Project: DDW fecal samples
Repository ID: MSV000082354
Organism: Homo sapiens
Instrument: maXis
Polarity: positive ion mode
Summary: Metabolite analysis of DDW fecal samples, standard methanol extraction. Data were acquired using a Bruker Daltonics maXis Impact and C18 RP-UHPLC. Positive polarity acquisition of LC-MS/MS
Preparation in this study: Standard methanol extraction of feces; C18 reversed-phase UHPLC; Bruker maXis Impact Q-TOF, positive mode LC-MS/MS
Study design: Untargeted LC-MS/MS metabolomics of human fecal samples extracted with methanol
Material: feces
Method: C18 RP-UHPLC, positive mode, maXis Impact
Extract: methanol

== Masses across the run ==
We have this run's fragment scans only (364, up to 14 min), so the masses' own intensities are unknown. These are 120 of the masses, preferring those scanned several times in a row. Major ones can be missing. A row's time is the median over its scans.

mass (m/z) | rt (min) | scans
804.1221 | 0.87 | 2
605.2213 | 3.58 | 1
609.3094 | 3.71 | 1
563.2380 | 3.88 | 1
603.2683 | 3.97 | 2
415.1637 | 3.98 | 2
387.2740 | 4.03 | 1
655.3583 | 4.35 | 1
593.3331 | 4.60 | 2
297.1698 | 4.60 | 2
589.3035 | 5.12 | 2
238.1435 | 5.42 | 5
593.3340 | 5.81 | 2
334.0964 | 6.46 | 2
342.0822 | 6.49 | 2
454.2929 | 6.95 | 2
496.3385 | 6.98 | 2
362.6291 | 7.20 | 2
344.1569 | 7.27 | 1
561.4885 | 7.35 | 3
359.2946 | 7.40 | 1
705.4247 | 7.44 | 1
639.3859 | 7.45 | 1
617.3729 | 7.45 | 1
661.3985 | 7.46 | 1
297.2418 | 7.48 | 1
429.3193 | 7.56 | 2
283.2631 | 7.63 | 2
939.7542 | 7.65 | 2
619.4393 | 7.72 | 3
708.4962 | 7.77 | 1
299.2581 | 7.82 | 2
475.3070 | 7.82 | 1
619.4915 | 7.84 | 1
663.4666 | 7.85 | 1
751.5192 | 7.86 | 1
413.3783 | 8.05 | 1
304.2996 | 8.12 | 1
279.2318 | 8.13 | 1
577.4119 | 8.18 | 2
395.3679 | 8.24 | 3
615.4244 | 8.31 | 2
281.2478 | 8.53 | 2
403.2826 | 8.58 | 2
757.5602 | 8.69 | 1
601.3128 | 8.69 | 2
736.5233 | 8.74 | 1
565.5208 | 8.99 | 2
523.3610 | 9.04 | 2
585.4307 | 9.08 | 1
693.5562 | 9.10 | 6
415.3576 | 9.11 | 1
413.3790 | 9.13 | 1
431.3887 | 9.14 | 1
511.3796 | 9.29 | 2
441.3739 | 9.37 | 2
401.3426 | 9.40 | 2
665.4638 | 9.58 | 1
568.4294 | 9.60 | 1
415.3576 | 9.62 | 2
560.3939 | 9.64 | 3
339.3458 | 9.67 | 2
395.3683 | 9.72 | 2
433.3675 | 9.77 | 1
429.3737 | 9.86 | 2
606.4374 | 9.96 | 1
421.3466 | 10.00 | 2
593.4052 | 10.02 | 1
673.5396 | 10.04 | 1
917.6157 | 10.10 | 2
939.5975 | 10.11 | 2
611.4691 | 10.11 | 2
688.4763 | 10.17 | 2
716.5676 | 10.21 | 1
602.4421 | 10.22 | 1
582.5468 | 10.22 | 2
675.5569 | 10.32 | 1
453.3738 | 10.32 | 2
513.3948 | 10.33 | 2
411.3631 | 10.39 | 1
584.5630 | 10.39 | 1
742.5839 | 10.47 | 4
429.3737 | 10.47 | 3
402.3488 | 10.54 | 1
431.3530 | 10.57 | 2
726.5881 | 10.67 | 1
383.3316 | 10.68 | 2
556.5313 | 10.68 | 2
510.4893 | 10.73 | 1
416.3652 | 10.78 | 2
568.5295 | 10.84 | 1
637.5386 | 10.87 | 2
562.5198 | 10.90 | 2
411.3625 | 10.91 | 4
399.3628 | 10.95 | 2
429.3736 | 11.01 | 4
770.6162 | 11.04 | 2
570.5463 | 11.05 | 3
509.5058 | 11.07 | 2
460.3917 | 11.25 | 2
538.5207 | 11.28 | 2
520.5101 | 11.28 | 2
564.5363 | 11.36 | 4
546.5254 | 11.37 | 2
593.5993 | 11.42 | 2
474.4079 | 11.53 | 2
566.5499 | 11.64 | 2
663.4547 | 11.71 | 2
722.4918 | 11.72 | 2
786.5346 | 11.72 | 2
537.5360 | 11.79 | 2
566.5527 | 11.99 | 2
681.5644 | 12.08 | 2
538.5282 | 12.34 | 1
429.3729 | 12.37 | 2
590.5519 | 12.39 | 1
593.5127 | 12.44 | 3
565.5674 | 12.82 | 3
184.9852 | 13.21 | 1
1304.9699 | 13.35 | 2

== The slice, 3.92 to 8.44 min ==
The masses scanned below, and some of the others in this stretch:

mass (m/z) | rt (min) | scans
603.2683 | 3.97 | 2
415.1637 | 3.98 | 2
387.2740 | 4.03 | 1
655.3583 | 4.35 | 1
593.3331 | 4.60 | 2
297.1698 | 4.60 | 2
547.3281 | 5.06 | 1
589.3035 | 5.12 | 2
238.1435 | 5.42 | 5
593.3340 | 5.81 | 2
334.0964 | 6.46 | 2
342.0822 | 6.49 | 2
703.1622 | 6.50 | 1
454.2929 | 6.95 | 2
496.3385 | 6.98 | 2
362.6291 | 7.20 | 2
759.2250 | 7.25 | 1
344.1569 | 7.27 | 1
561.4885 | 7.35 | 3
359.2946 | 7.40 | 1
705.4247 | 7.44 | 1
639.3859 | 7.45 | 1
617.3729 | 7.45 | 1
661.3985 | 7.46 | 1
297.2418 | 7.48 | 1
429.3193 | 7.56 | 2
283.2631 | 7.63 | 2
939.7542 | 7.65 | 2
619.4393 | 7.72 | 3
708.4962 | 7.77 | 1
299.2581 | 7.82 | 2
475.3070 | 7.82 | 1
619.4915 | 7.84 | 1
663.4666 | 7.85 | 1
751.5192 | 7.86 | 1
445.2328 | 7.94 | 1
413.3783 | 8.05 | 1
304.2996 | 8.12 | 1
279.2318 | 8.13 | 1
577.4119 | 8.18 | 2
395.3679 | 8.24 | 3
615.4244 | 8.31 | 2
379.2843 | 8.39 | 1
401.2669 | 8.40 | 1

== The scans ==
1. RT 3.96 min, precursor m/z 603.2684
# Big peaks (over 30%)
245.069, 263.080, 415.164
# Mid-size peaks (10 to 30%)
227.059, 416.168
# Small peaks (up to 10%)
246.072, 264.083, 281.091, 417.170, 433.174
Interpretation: Ranked ion formulas (unconfirmed): C32H40N2NaO8+ 0.14. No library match.

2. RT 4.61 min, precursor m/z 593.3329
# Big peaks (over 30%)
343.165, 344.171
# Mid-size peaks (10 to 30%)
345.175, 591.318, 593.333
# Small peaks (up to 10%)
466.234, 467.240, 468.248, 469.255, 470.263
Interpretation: Ion C33H45N4O6+, likely [M+H]+ of C33H44N4O6; structure open. Likely class: Tetrapyrroles and derivatives.
Peak assignments: 343.165 C19H23N2O4+; 344.171 C19H24N2O4+•; 466.234 C26H32N3O5+; 468.248 C26H34N3O5+; 470.263 C26H36N3O5+; 593.333 precursor
Candidates for C33H44N4O6 [M+H]+, with the chance of each: CCC1=C(C)C(=O)NC1CC1=NC(=Cc2[nH]c(CC3NC(=O)C(CC)C3C)c(C)c2CCC(=O)O)C(CCC(=O)O)=C1C (in silico) (0.12); CCC=C(C)C(Cc1[nH]c(C=C2N=C(CC3NC(=O)C(C)=C3CC)C(C)=C2CCC(=O)O)c(CCC(=O)O)c1C)NC=O (0.04); not listed (0.84)

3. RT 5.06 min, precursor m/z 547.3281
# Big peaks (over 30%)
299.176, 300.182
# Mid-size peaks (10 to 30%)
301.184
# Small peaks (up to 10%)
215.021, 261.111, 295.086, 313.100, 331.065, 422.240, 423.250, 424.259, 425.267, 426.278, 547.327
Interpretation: Ion C32H43N4O4+, likely [M+H]+ of C32H42N4O4; structure open.
Peak assignments: 299.176 C18H23N2O2+; 300.182 C18H24N2O2+•; 424.259 C25H34N3O3+; 425.267 C27H37O4+; 547.327 precursor

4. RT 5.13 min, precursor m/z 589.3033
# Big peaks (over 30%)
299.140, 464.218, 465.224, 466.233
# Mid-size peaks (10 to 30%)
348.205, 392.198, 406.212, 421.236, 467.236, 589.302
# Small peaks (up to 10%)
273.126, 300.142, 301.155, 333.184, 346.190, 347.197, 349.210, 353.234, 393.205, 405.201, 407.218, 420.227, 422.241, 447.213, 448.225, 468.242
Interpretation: Ion C33H41N4O6+, likely [M+H]+ of C33H40N4O6; structure open. Likely class: Tetrapyrroles and derivatives.
Peak assignments: 299.140 C17H19N2O3+; 301.155 C17H21N2O3+; 333.184 C23H25O2+; 346.190 C22H24N3O+; 392.198 C23H26N3O3+; 405.201 C21H29N2O6+; 406.212 C24H28N3O3+; 421.236 C27H33O4+; 464.218 C26H30N3O5+; 465.224 C26H31N3O5+•; 466.233 C26H32N3O5+; 589.302 precursor
Candidates for C33H40N4O6 [M+H]+, with the chance of each: CC=C1C(=CC2=NC(=Cc3[nH]c(CC4NC(=O)C(CC)=C4C)c(C)c3CCC(=O)O)C(CCC(=O)O)=C2C)NC(=O)C1C (in silico) (0.13); not listed (0.87)

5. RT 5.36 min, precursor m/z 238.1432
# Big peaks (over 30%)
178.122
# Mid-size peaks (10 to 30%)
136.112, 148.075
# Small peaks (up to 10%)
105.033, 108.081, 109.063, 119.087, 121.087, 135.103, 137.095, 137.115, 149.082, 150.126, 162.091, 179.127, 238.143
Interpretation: Ion C13H20NO3+, likely [M+H]+ of C13H19NO3; structure open. A better scan would help confirm this.
Peak assignments: 108.081 C7H10N+; 136.112 C9H14N+; 148.075 C9H10NO+; 162.091 C10H12NO+; 178.122 C11H16NO+; 238.143 precursor

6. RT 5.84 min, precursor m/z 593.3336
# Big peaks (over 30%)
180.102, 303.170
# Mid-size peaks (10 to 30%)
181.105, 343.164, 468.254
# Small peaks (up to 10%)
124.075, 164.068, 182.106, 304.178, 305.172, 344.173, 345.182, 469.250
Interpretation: Tentatively Urobilinogen, CCC1=C(C)C(Cc2[nH]c(Cc3[nH]c(CC4NC(=O)C(C)=C4CC)c(C)c3CCC(=O)O)c(CCC(=O)O)c2C)NC1=O (C33H44N4O6, [M+H]+). Likely class: Tetrapyrroles and derivatives.
Peak assignments: 124.075 C7H10NO+; 180.102 C10H14NO2+; 303.170 C17H23N2O3+; 343.164 C19H23N2O4+; 468.254 C31H34NO3+
Candidates for C33H44N4O6 [M+H]+, with the chance of each: Urobilinogen, CCC1=C(C)C(Cc2[nH]c(Cc3[nH]c(CC4NC(=O)C(C)=C4CC)c(C)c3CCC(=O)O)c(CCC(=O)O)c2C)NC1=O (0.65); CCC1=C(C)C(Cc2[nH]c(Cc3[nH]c(CC4NC(=O)C(CC)=C4C)c(C)c3CCC(=O)O)c(CCC(=O)O)c2C)NC1=O (0.06); not listed (0.29)

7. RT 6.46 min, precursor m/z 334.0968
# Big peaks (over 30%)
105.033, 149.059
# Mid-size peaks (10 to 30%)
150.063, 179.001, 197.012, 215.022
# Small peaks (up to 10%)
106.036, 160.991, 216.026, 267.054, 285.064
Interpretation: Ranked ion formulas (unconfirmed): C13H20NO7S+ 0.08. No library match.

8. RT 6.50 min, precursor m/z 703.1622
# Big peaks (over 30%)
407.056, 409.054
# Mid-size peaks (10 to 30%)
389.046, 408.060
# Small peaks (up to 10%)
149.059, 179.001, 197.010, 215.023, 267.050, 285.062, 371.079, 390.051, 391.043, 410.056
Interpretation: Ranked ion formulas (unconfirmed): C28H32FN2O18+ 0.90; C28H35N2O17S+ 0.09. If C28H32FN2O18+: fragment formulas: 409.054 C13H14FN2O12+, 391.043 C13H12FN2O11+, 285.062 C9H14FO9+, 149.059 C9H9O2+. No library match.

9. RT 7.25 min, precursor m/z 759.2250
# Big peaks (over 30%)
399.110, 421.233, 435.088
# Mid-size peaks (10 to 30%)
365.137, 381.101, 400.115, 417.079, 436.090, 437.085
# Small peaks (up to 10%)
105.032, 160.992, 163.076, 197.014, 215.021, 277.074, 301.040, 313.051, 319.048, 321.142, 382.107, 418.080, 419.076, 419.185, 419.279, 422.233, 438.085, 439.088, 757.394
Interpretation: No confident formula. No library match.

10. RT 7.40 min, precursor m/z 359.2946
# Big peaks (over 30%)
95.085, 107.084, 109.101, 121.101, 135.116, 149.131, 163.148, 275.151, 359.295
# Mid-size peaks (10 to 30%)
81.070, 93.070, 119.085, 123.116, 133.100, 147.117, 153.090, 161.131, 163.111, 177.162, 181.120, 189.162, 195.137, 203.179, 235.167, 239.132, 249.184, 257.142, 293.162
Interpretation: Tentatively Lithocholic acid, CC(CCC(=O)O)C1CCC2C3CCC4CC(O)CCC4(C)C3CCC12C (C24H40O3, [M+H-H2O]+). Likely class: Steroids and steroid derivatives.
Peak assignments: 81.070 C6H9+; 93.070 C7H9+; 95.085 C7H11+; 109.101 C8H13+; 119.085 C9H11+; 121.101 C9H13+; 123.116 C9H15+; 133.100 C10H13+; 135.116 C10H15+; 147.117 C11H15+; 153.090 C9H13O2+; 163.111 C11H15O+; 163.148 C12H19+; 195.137 C12H19O2+; 203.179 C15H23+; 249.184 C16H25O2+; 359.295 precursor
Candidates for C24H40O3 [M+H-H2O]+, with the chance of each: Lithocholic acid, CC(CCC(=O)O)C1CCC2C3CCC4CC(O)CCC4(C)C3CCC12C (0.59); CC(CCC(=O)O)C1CCC2C3CCC4CCCC(O)C4(C)C3CCC12C (0.04); 7alpha-Hydroxy-5beta-cholan-24-oic Acid, CC(CCC(=O)O)C1CCC2C3C(O)CC4CCCCC4(C)C3CCC12C (0.03); not listed (0.34)

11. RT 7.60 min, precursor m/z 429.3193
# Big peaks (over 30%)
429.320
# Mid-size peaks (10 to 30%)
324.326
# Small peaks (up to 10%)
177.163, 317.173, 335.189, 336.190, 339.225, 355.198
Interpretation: Best ion formula, uncertain: C22H46NaO6+. A better scan would help confirm this.

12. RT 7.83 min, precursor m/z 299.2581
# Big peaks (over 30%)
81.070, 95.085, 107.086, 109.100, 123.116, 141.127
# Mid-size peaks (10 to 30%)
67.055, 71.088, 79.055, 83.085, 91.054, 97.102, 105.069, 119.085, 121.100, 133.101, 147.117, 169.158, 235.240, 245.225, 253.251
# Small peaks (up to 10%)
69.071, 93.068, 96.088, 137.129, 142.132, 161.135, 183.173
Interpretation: Tentatively 10-Oxooctadecanoic acid, CCCCCCCCC(=O)CCCCCCCCC(=O)O (C18H34O3, [M+H]+).
Peak assignments: 67.055 C5H7+; 79.055 C6H7+; 81.070 C6H9+; 83.085 C6H11+; 91.054 C7H7+; 95.085 C7H11+; 97.102 C7H13+; 105.069 C8H9+; 107.086 C8H11+; 109.100 C8H13+; 119.085 C9H11+; 121.100 C9H13+; 123.116 C9H15+; 133.101 C10H13+; 141.127 C9H17O+; 147.117 C11H15+; 245.225 C18H29+
Candidates for C18H34O3 [M+H]+, with the chance of each: 10-Oxooctadecanoic acid, CCCCCCCCC(=O)CCCCCCCCC(=O)O (0.65); not listed (0.35)

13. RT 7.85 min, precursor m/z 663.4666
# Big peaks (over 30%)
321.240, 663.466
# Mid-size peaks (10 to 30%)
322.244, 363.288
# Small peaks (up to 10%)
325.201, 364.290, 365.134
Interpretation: Ion C33H68NaO11+, likely [M+Na]+ of C33H68O11; structure open. This ion alone may not settle the call.

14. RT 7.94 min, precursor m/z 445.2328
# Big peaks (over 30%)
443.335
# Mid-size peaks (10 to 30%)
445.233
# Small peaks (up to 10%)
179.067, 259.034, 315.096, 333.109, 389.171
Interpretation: Best ion formula, uncertain: C20H39NaO7P+. Some main peaks are unassigned, so the spectrum may be mixed.

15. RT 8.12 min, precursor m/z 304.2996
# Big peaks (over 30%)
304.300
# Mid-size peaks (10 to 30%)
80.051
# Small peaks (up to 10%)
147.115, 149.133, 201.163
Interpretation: Ion formula C21H38N+; adduct and structure open.

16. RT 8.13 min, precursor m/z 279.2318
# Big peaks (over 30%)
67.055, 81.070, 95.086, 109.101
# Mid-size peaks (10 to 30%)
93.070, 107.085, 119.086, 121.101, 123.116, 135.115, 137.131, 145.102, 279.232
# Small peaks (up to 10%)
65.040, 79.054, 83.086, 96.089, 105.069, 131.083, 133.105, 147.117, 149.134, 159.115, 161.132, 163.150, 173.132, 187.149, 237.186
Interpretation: Probably FA 18:3, C18H30O2, as [M+H]+.
Peak assignments: 79.054 C6H7+; 81.070 C6H9+; 83.086 C6H11+; 93.070 C7H9+; 95.086 C7H11+; 105.069 C8H9+; 107.085 C8H11+; 109.101 C8H13+; 119.086 C9H11+; 121.101 C9H13+; 145.102 C11H13+; 147.117 C11H15+; 161.132 C12H17+; 237.186 C15H25O2+; 279.232 precursor

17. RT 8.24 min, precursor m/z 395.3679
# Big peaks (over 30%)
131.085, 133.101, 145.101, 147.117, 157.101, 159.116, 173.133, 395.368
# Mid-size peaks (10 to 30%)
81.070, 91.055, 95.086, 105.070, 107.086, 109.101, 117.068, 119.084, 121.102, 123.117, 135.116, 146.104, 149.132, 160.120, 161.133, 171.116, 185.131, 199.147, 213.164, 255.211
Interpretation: Best ion formula, uncertain: C29H47+.
Peak assignments: 81.070 C6H9+; 91.055 C7H7+; 95.086 C7H11+; 105.070 C8H9+; 107.086 C8H11+; 109.101 C8H13+; 123.117 C9H15+; 131.085 C10H11+; 133.101 C10H13+; 135.116 C10H15+; 145.101 C11H13+; 147.117 C11H15+; 149.132 C11H17+; 157.101 C12H13+; 159.116 C12H15+; 161.133 C12H17+; 171.116 C13H15+; 173.133 C13H17+; 199.147 C15H19+; 213.164 C16H21+; 255.211 C19H27+; 395.368 precursor
Candidates, with the chance of each: Ikshusterol, CCC(CCC(C)C1CCC2C3C(O)C=C4CC(O)CCC4(C)C3CCC12C)C(C)C as [M+H-2H2O]+ (0.19); Stigmast-4-ene-3,6-diol, CCC(CCC(C)C1CCC2C3CC(O)C4=CC(O)CCC4(C)C3CCC12C)C(C)C as [M+H-2H2O]+ (0.04); CCC(CCC(C)C1CCC2C3C=CC4=CC=CCC4(C)C3CCC12C)C(C)C as [M+H]+ (0.04); not listed (0.73)

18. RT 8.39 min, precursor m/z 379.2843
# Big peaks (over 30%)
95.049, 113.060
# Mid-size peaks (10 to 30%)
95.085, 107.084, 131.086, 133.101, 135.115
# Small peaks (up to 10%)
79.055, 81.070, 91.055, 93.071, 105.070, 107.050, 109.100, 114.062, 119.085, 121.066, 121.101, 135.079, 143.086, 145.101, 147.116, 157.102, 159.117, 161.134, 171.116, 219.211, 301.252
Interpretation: Ion C23H39O4+, likely [M+H]+ of C23H38O4; structure open.
Peak assignments: 79.055 C6H7+; 81.070 C6H9+; 91.055 C7H7+; 93.071 C7H9+; 95.049 C6H7O+; 95.085 C7H11+; 105.070 C8H9+; 107.050 C7H7O+; 113.060 C6H9O2+; 119.085 C9H11+; 121.101 C9H13+; 131.086 C10H11+; 133.101 C10H13+; 143.086 C11H11+; 145.101 C11H13+; 147.116 C11H15+; 157.102 C12H13+; 159.117 C12H15+; 171.116 C13H15+; 219.211 C16H27+; 301.252 C21H33O+
Candidates for C23H38O4 [M+H]+, with the chance of each: Persenone A, CCCCCC=CCC=CCCCCCC=CC(=O)CC(O)COC(C)=O (0.49); not listed (0.51)

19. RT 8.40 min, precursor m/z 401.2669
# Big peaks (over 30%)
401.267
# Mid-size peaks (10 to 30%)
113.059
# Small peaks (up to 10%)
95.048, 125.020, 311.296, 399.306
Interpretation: Comes out with scan 18, and the two masses fit one molecule, C23H38O4, as [M+H]+ there and [M+Na]+ here. So this ion is probably C23H38NaO4+.
Peak assignments: 113.059 C6H9O2+; 125.020 C4H6NaO3+; 401.267 precursor

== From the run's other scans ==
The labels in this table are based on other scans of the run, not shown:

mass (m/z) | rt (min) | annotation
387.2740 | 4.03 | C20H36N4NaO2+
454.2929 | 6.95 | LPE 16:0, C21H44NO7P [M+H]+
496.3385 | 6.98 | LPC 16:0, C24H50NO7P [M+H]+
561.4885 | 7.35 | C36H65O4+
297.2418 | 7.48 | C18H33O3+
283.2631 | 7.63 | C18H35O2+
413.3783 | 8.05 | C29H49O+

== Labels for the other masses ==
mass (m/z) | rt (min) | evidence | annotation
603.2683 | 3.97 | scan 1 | unknown
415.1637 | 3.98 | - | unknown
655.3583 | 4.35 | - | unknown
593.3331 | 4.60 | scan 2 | probably C33H44N4O6 [M+H]+
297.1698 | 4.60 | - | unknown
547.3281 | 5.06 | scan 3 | probably C32H42N4O4 [M+H]+
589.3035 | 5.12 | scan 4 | probably C33H40N4O6 [M+H]+
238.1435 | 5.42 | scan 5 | probably C13H19NO3 [M+H]+
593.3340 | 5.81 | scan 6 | tentatively Urobilinogen, C33H44N4O6 [M+H]+
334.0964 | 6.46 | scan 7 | unknown
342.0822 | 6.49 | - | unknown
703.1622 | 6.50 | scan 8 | unknown
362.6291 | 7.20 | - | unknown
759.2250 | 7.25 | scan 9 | unknown
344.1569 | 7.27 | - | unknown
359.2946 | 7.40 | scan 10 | tentatively Lithocholic acid, C24H40O3 [M+H-H2O]+
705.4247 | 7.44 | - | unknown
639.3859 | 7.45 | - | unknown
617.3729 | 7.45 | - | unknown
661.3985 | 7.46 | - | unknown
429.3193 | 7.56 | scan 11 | tentatively C22H46NaO6+
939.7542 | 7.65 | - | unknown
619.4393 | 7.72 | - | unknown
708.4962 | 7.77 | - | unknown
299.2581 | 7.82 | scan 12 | tentatively 10-Oxooctadecanoic acid, C18H34O3 [M+H]+
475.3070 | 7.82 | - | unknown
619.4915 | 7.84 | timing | probably [2M+Na]+ of the molecule that gives 299.2581 (tentatively 10-Oxooctadecanoic acid)
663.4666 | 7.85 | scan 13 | probably C33H68O11 [M+Na]+
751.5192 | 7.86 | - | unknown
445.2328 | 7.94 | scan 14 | tentatively C20H39NaO7P+ (the spectrum may be mixed)
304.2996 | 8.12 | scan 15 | probably C21H38N+
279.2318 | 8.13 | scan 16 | likely FA 18:3, C18H30O2 [M+H]+
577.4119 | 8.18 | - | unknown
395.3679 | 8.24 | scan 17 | tentatively C29H47+
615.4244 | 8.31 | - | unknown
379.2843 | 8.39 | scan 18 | probably C23H38O4 [M+H]+
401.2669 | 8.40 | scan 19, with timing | probably [M+Na]+ of the molecule that gives 379.2843 (C23H38O4)

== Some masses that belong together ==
- At 7.82 min, 2 masses probably come from one molecule, tentatively 10-Oxooctadecanoic acid (C18H34O3): 299.2581 [M+H]+ and 619.4915 [2M+Na]+.
- At 8.39 min, 2 masses probably come from one molecule, C23H38O4: 379.2843 [M+H]+ and 401.2669 [M+Na]+.